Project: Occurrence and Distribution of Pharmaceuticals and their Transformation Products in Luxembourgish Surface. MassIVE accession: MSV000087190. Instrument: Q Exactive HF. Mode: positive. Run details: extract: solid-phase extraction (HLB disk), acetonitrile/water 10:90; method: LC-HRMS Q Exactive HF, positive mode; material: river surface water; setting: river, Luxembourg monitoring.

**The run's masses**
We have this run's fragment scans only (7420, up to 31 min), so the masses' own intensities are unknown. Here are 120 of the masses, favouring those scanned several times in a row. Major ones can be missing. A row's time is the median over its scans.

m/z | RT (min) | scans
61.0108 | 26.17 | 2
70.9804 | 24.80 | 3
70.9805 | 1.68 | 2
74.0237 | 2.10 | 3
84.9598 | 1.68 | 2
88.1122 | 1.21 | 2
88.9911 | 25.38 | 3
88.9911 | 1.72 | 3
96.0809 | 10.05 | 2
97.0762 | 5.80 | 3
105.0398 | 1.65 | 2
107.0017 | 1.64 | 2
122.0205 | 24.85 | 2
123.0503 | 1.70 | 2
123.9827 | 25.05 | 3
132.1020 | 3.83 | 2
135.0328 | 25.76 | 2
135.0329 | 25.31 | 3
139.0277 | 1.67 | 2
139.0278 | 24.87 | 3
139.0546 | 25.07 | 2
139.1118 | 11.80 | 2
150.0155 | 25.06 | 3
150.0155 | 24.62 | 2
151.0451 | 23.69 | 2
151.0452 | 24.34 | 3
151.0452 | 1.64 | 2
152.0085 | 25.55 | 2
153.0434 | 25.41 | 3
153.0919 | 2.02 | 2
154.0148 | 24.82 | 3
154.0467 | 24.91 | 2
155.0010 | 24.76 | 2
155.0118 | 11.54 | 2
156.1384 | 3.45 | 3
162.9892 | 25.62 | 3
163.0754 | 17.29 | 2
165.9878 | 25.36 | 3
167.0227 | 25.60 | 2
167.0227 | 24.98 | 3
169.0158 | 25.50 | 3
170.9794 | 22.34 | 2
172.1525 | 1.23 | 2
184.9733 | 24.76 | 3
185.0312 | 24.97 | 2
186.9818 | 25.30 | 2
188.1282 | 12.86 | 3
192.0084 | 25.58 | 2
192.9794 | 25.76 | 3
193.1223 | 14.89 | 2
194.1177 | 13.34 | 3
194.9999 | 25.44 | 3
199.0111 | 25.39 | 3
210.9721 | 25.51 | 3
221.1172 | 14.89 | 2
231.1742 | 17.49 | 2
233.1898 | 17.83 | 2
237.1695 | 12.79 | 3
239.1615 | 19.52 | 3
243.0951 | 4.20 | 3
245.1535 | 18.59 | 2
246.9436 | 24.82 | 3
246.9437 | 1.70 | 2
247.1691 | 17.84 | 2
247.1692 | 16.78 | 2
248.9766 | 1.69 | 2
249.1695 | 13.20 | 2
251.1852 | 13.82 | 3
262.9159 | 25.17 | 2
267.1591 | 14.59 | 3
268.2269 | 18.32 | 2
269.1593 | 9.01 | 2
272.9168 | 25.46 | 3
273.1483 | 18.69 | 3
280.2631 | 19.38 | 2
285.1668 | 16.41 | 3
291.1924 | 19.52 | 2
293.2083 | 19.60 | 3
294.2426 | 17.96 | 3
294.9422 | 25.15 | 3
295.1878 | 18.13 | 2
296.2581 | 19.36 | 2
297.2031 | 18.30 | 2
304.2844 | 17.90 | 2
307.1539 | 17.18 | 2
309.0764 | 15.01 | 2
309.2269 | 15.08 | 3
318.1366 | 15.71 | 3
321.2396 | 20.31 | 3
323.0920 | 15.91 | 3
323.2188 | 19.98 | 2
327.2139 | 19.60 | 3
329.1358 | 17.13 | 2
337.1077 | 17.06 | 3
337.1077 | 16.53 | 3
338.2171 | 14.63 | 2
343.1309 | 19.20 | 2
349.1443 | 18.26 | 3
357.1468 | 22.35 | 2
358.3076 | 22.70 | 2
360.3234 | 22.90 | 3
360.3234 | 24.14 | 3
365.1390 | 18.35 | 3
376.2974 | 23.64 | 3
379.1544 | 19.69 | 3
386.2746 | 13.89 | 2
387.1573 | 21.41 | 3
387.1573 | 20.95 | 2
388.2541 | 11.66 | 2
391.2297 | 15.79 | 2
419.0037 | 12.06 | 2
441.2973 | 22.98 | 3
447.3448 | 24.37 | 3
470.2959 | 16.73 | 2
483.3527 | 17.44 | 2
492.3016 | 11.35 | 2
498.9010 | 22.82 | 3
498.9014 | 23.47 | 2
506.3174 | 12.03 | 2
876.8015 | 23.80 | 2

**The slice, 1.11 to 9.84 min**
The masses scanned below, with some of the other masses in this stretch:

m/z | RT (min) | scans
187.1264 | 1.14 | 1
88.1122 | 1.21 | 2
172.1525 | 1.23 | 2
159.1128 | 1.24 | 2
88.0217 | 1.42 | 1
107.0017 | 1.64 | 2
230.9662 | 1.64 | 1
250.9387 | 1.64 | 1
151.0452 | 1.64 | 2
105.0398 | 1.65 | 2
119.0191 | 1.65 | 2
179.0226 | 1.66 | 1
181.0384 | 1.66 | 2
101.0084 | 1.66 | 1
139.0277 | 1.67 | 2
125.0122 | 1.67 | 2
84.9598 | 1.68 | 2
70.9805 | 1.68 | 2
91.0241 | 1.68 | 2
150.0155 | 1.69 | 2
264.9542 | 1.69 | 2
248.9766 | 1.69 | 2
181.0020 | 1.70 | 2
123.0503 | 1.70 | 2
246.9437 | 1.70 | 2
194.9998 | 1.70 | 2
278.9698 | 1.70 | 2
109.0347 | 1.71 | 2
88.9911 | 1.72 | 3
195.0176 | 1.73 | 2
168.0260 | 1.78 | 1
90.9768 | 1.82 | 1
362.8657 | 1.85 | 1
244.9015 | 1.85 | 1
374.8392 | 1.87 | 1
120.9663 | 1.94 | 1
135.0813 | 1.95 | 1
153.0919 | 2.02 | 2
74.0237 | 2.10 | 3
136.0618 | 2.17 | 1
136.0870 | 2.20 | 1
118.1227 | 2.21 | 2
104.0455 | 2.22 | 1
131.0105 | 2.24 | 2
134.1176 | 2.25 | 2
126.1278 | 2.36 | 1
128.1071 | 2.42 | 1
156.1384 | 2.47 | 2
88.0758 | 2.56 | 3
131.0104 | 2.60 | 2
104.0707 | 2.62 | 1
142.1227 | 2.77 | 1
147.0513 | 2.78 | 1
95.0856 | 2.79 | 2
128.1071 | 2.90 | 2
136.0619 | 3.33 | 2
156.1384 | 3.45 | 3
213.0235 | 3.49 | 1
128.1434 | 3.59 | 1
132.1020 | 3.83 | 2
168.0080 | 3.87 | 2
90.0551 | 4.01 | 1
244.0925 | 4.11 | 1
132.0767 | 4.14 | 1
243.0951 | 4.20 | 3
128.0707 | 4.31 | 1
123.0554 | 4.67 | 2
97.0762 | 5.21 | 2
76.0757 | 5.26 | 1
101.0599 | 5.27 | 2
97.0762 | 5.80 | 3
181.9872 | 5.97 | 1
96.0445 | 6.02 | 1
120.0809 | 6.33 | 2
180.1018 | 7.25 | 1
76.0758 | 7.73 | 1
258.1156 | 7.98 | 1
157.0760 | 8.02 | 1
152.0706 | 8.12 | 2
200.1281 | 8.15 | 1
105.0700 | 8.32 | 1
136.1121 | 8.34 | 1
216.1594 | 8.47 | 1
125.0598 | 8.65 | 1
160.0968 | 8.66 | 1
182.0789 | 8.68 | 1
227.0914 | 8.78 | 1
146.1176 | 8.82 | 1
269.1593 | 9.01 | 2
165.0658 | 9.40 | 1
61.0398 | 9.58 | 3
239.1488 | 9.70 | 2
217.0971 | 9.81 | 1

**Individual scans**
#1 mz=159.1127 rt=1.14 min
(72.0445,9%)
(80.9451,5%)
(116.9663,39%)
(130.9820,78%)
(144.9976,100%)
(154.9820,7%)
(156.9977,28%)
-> Composition C7H15N2O2+; not identified further.

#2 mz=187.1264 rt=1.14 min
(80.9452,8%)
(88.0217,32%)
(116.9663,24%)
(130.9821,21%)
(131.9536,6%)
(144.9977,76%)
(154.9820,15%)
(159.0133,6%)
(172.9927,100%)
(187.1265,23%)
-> Ion C9H19N2S+, likely [M+H]+ of C9H18N2S; structure open. Much of the strong signal is not assigned to this ion.

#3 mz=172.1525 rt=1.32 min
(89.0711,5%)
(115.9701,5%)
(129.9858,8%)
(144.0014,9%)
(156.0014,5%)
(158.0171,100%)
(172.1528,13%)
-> Ion formula probably C9H19N2O+. What was isolated is the M+1 isotope of that ion.

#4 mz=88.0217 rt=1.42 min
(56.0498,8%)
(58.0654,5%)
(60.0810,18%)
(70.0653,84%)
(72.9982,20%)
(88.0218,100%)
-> Fragments with one fitting formula: 56.0498 C3H6N+. Formula: undetermined. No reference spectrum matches.

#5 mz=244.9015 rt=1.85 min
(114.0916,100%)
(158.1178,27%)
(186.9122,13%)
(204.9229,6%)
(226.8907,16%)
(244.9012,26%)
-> Losses from the precursor: H2O to 226.8907. Formula: undetermined. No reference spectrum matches.

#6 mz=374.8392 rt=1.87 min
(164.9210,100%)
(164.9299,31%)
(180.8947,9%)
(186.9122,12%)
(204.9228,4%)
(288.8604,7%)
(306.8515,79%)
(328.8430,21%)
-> Reads as inorganic or metal-containing ion.

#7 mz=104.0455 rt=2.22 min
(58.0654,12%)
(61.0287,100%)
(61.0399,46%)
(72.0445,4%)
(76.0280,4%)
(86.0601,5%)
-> Losses from the precursor: HNCO to 61.0399. Composition C2H6N3O2+; not identified further.

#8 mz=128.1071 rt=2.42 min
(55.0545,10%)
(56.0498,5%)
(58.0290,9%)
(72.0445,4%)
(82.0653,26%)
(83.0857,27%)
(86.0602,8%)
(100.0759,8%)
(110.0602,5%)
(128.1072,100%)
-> Fragments: 83.0857 C6H11+, 82.0653 C5H8N+, 55.0545 C4H7+. Composition C7H14NO+; not identified further.

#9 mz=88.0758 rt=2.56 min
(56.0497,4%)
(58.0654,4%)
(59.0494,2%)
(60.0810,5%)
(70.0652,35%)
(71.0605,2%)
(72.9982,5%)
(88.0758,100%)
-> Fragments: 70.0652 C4H8N+, 60.0810 C3H10N+, 59.0494 C3H7O+, 58.0654 C3H8N+, 56.0497 C3H6N+. Composition C4H10NO+; not identified further.

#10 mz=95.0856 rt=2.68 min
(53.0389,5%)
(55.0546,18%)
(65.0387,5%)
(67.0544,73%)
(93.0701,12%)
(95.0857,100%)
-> Assigned product ions: 67.0544 C5H7+, 55.0546 C4H7+, 53.0389 C4H5+. Composition C7H11+; not identified further.

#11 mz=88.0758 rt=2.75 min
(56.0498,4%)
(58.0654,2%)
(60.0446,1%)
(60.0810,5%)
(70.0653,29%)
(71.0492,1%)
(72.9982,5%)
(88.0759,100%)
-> Composition C4H10NO+; not identified further.

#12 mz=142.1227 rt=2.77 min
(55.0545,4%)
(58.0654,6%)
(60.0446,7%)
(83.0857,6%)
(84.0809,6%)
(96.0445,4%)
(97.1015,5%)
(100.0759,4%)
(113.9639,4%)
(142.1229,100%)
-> Peaks explained: 84.0809 C5H10N+, 83.0857 C6H11+, 60.0446 C2H6NO+. Composition C8H16NO+; not identified further.

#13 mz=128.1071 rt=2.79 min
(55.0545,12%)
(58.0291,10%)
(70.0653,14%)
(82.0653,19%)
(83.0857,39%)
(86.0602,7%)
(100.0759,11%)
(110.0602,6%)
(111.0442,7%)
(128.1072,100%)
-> Fragment formulas: 83.0857 C6H11+, 82.0653 C5H8N+, 70.0653 C4H8N+, 55.0545 C4H7+. Composition C7H14NO+; not identified further.
Candidates for C7H13NO [M+H]+, with the chance of each: 0.21 N-Cyclohexylformamide, O=CNC1CCCCC1 | 0.79 other

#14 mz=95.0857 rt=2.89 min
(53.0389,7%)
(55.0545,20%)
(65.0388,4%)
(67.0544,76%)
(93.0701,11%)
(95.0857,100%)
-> Assigned product ions: 67.0544 C5H7+, 65.0388 C5H5+, 55.0545 C4H7+, 53.0389 C4H5+. Composition C7H11+; not identified further.

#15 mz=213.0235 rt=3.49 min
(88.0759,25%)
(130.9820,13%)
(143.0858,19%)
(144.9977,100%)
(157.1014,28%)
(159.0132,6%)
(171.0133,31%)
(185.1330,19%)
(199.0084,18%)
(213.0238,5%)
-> Losses from the precursor: C2H2O to 171.0133. Formula: undetermined. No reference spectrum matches.

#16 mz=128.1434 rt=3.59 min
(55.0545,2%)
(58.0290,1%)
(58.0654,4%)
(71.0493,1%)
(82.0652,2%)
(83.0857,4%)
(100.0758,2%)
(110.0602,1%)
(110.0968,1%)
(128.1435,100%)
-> Losses from the precursor: C2H7N to 83.0857. Ion formula probably C8H18N+. The call may need more than this one scan.

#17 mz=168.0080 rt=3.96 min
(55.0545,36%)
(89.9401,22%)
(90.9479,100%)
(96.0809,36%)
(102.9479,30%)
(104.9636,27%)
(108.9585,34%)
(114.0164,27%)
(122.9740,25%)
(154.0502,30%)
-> Reads as inorganic or metal-containing ion.

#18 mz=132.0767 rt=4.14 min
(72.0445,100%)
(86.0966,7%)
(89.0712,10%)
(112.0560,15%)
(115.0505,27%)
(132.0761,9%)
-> Losses from the precursor: NH3 to 115.0505. Peaks explained: 115.0505 C4H7N2O2+, 89.0712 C3H9N2O+, 72.0445 C3H6NO+. Ion C4H10N3O2+, likely [M+H]+ of C4H9N3O2; structure open.
Candidates for C4H9N3O2 [M+H]+, with the chance of each: 0.18 3-carbamoyl-1,1-dimethylurea, CN(C)C(=O)NC(N)=O | 0.82 other

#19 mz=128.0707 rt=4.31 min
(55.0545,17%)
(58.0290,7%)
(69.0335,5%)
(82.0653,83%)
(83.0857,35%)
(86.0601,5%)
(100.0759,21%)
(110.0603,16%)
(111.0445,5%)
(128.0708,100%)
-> Losses from the precursor: H2O to 110.0603, CO to 100.0759, CH2O2 to 82.0653. Fragments with one fitting formula: 110.0603 C6H8NO+, 100.0759 C5H10NO+, 82.0653 C5H8N+, 58.0290 C2H4NO+, 55.0545 C4H7+. Formula: undetermined. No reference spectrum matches.

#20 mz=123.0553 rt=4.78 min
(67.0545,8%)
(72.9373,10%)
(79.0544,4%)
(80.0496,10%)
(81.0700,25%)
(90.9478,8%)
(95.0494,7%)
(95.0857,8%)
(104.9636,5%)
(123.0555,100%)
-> Losses from the precursor: HNCO to 80.0496. Fragment formulas: 80.0496 C5H6N+, 67.0545 C5H7+. Composition C6H7N2O+; not identified further.

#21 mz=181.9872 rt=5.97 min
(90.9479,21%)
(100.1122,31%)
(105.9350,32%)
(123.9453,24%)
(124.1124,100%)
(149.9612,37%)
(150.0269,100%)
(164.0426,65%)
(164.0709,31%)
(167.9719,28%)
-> Likely iron adduct ion: FeC3H10O5+. A better scan would help confirm this.

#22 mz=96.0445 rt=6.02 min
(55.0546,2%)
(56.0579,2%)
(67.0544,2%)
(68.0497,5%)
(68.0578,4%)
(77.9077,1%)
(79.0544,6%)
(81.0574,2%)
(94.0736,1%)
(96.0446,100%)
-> Losses from the precursor: CO to 68.0497. Fragments with one fitting formula: 68.0497 C4H6N+. Formula: undetermined. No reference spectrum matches.

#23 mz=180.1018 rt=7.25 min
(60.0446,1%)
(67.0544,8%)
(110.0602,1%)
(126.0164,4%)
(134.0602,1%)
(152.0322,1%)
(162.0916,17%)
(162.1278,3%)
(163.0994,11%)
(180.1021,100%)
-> Assigned product ions: 162.0916 C10H12NO+, 67.0544 C5H7+, 60.0446 C2H6NO+. Ion C10H14NO2+, likely [M+H]+ of C10H13NO2; structure open.

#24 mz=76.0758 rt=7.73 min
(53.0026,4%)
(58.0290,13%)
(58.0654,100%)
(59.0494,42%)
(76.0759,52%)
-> Losses from the precursor: NH3 to 59.0494, H2O to 58.0654. Assigned ions: 59.0494 C3H7O+, 58.0654 C3H8N+. Ion C3H10NO+, likely [M+H]+ of C3H9NO; structure open. Class: Organonitrogen compounds.
Candidates for C3H9NO [M+H]+, with the chance of each: 0.34 Alaninol, CC(N)CO | 0.06 3-Amino-1-propanol, NCCCO | 0.04 1-Amino-2-propanol, CC(O)CN | 0.56 other

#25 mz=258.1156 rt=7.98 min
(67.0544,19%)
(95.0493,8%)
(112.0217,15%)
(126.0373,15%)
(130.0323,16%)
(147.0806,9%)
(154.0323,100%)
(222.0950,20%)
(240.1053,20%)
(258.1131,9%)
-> Assigned product ions: 240.1053 C12H18NO2S+, 154.0323 C7H8NOS+. Composition C12H20NO3S+; not identified further.

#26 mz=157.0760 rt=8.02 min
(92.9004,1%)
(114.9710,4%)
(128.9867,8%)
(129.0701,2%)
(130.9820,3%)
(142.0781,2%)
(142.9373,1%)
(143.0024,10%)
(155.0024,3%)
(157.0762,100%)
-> Fragments with one fitting formula: 129.0701 C10H9+. Formula: undetermined. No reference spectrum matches.

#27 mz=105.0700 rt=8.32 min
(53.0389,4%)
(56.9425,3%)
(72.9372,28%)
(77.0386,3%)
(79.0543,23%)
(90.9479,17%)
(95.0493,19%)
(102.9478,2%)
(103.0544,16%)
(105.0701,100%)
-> Assigned product ions: 79.0543 C6H7+, 53.0389 C4H5+. Ion formula probably C8H9+.

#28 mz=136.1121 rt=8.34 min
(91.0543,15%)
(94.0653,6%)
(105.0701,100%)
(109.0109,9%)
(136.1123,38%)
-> Fragment formulas: 105.0701 C8H9+, 94.0653 C6H8N+, 91.0543 C7H7+. Composition C9H14N+; not identified further.

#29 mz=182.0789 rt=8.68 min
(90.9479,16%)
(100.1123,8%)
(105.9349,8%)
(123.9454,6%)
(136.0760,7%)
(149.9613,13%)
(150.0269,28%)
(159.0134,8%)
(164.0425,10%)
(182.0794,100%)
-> Composition C7H13NNaO3+; not identified further. This ion alone may not settle the call.

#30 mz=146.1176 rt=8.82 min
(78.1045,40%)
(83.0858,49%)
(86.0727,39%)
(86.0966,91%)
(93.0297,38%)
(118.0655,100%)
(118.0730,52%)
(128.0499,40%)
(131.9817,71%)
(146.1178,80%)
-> Losses from the precursor: C2H4O2 to 86.0966. Fragments: 86.0966 C5H12N+, 83.0858 C6H11+. Composition C7H16NO2+; not identified further.

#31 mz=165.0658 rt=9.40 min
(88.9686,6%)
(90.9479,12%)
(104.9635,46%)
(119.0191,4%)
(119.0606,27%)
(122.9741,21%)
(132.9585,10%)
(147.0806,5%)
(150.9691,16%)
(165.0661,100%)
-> Losses from the precursor: CH2O2 to 119.0606. Ion formula probably C8H9N2O2+. The call may need more than this one scan.

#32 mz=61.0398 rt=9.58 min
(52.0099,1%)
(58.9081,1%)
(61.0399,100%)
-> Composition CH5N2O+; not identified further. May be an in-source fragment.

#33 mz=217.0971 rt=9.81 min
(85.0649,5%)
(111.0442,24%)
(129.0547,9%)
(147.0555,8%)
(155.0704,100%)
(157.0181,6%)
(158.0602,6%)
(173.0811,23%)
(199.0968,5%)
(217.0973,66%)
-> Fragments with one fitting formula: 111.0442 C6H7O2+, 85.0649 C5H9O+. Formula: undetermined. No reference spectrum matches.

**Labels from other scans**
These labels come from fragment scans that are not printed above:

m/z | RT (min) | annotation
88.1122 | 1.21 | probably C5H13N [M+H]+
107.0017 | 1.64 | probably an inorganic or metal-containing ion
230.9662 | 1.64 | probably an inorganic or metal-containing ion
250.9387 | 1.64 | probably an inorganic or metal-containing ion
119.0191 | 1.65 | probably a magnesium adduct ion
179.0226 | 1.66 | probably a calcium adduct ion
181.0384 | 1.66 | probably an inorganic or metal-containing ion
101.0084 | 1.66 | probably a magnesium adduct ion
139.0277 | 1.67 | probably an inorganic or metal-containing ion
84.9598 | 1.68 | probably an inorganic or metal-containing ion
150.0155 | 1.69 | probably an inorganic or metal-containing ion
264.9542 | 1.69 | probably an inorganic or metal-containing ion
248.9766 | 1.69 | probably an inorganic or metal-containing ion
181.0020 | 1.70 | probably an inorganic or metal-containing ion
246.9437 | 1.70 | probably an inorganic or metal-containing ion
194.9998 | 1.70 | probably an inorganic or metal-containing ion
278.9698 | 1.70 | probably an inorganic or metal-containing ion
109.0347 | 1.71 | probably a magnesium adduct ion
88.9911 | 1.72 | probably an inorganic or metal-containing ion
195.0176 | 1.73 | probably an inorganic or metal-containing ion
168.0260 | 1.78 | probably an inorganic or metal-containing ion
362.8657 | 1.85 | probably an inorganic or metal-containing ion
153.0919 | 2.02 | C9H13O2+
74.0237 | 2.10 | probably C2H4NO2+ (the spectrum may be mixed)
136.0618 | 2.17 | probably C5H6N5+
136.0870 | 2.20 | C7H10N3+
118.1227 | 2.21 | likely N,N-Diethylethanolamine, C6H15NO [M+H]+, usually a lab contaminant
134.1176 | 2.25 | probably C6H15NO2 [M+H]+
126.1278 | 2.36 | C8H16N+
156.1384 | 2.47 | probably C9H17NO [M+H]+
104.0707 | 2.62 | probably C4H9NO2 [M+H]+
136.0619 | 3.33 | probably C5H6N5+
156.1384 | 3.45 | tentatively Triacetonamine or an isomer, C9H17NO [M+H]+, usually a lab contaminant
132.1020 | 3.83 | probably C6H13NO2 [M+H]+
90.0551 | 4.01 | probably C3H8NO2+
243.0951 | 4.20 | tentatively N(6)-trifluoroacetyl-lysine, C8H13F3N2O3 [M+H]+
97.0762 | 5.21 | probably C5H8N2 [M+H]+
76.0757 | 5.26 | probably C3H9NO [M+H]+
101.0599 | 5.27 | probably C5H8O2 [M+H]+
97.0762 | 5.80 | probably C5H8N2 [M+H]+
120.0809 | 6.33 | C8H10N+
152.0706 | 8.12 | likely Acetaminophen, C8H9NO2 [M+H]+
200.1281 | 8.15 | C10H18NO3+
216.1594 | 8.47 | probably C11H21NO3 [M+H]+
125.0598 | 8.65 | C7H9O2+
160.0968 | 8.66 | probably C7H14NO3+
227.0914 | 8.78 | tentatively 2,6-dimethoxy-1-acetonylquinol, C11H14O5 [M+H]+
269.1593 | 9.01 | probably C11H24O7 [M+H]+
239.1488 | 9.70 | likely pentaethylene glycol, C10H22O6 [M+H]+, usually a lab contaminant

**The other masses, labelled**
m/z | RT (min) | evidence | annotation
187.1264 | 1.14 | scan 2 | probably C9H18N2S [M+H]+ (the spectrum may be mixed)
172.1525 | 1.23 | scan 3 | perhaps an isotope peak of C9H19N2O+
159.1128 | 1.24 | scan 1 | probably C7H15N2O2+
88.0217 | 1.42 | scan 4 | unknown
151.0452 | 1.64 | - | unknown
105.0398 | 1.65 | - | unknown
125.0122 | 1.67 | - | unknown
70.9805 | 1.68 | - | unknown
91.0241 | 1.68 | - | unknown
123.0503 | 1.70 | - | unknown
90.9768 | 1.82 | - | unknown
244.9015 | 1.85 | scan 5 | unknown
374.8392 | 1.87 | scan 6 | probably an inorganic or metal-containing ion
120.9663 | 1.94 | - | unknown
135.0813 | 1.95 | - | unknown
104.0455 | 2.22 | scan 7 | probably C2H6N3O2+
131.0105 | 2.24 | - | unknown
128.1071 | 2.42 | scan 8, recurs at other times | C7H14NO+ (perhaps background, or a peak's tail)
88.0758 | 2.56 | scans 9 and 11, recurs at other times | C4H10NO+ (perhaps background, or a peak's tail)
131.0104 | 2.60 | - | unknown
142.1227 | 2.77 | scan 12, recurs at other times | C8H16NO+ (perhaps background, or a peak's tail)
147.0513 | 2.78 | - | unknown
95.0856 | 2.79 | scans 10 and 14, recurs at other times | C7H11+ (perhaps background, or a peak's tail)
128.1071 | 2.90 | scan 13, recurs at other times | C7H14NO+ (perhaps background, or a peak's tail)
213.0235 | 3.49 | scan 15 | unknown
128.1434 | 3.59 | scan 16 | tentatively C8H18N+
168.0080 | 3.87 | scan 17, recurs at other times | probably an inorganic or metal-containing ion (perhaps background, or a peak's tail)
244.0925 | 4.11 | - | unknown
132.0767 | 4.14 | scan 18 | probably C4H9N3O2 [M+H]+
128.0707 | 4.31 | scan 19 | unknown
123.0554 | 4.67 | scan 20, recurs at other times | probably C6H7N2O+ (perhaps background, or a peak's tail)
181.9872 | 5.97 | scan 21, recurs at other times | probably an iron adduct ion (perhaps background, or a peak's tail)
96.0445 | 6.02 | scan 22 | unknown
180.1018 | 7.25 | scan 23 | probably C10H13NO2 [M+H]+
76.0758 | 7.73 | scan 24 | probably C3H9NO [M+H]+
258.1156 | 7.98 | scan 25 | C12H20NO3S+
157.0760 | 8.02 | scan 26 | unknown
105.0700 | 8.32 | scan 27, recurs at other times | tentatively C8H9+ (perhaps background, or a peak's tail)
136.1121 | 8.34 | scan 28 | C9H14N+
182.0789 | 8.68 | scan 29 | probably C7H13NNaO3+
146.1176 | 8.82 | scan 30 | probably C7H16NO2+
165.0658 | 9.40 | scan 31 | tentatively C8H9N2O2+
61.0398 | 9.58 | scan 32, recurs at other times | probably CH5N2O+ (perhaps background, or a peak's tail)
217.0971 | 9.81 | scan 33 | unknown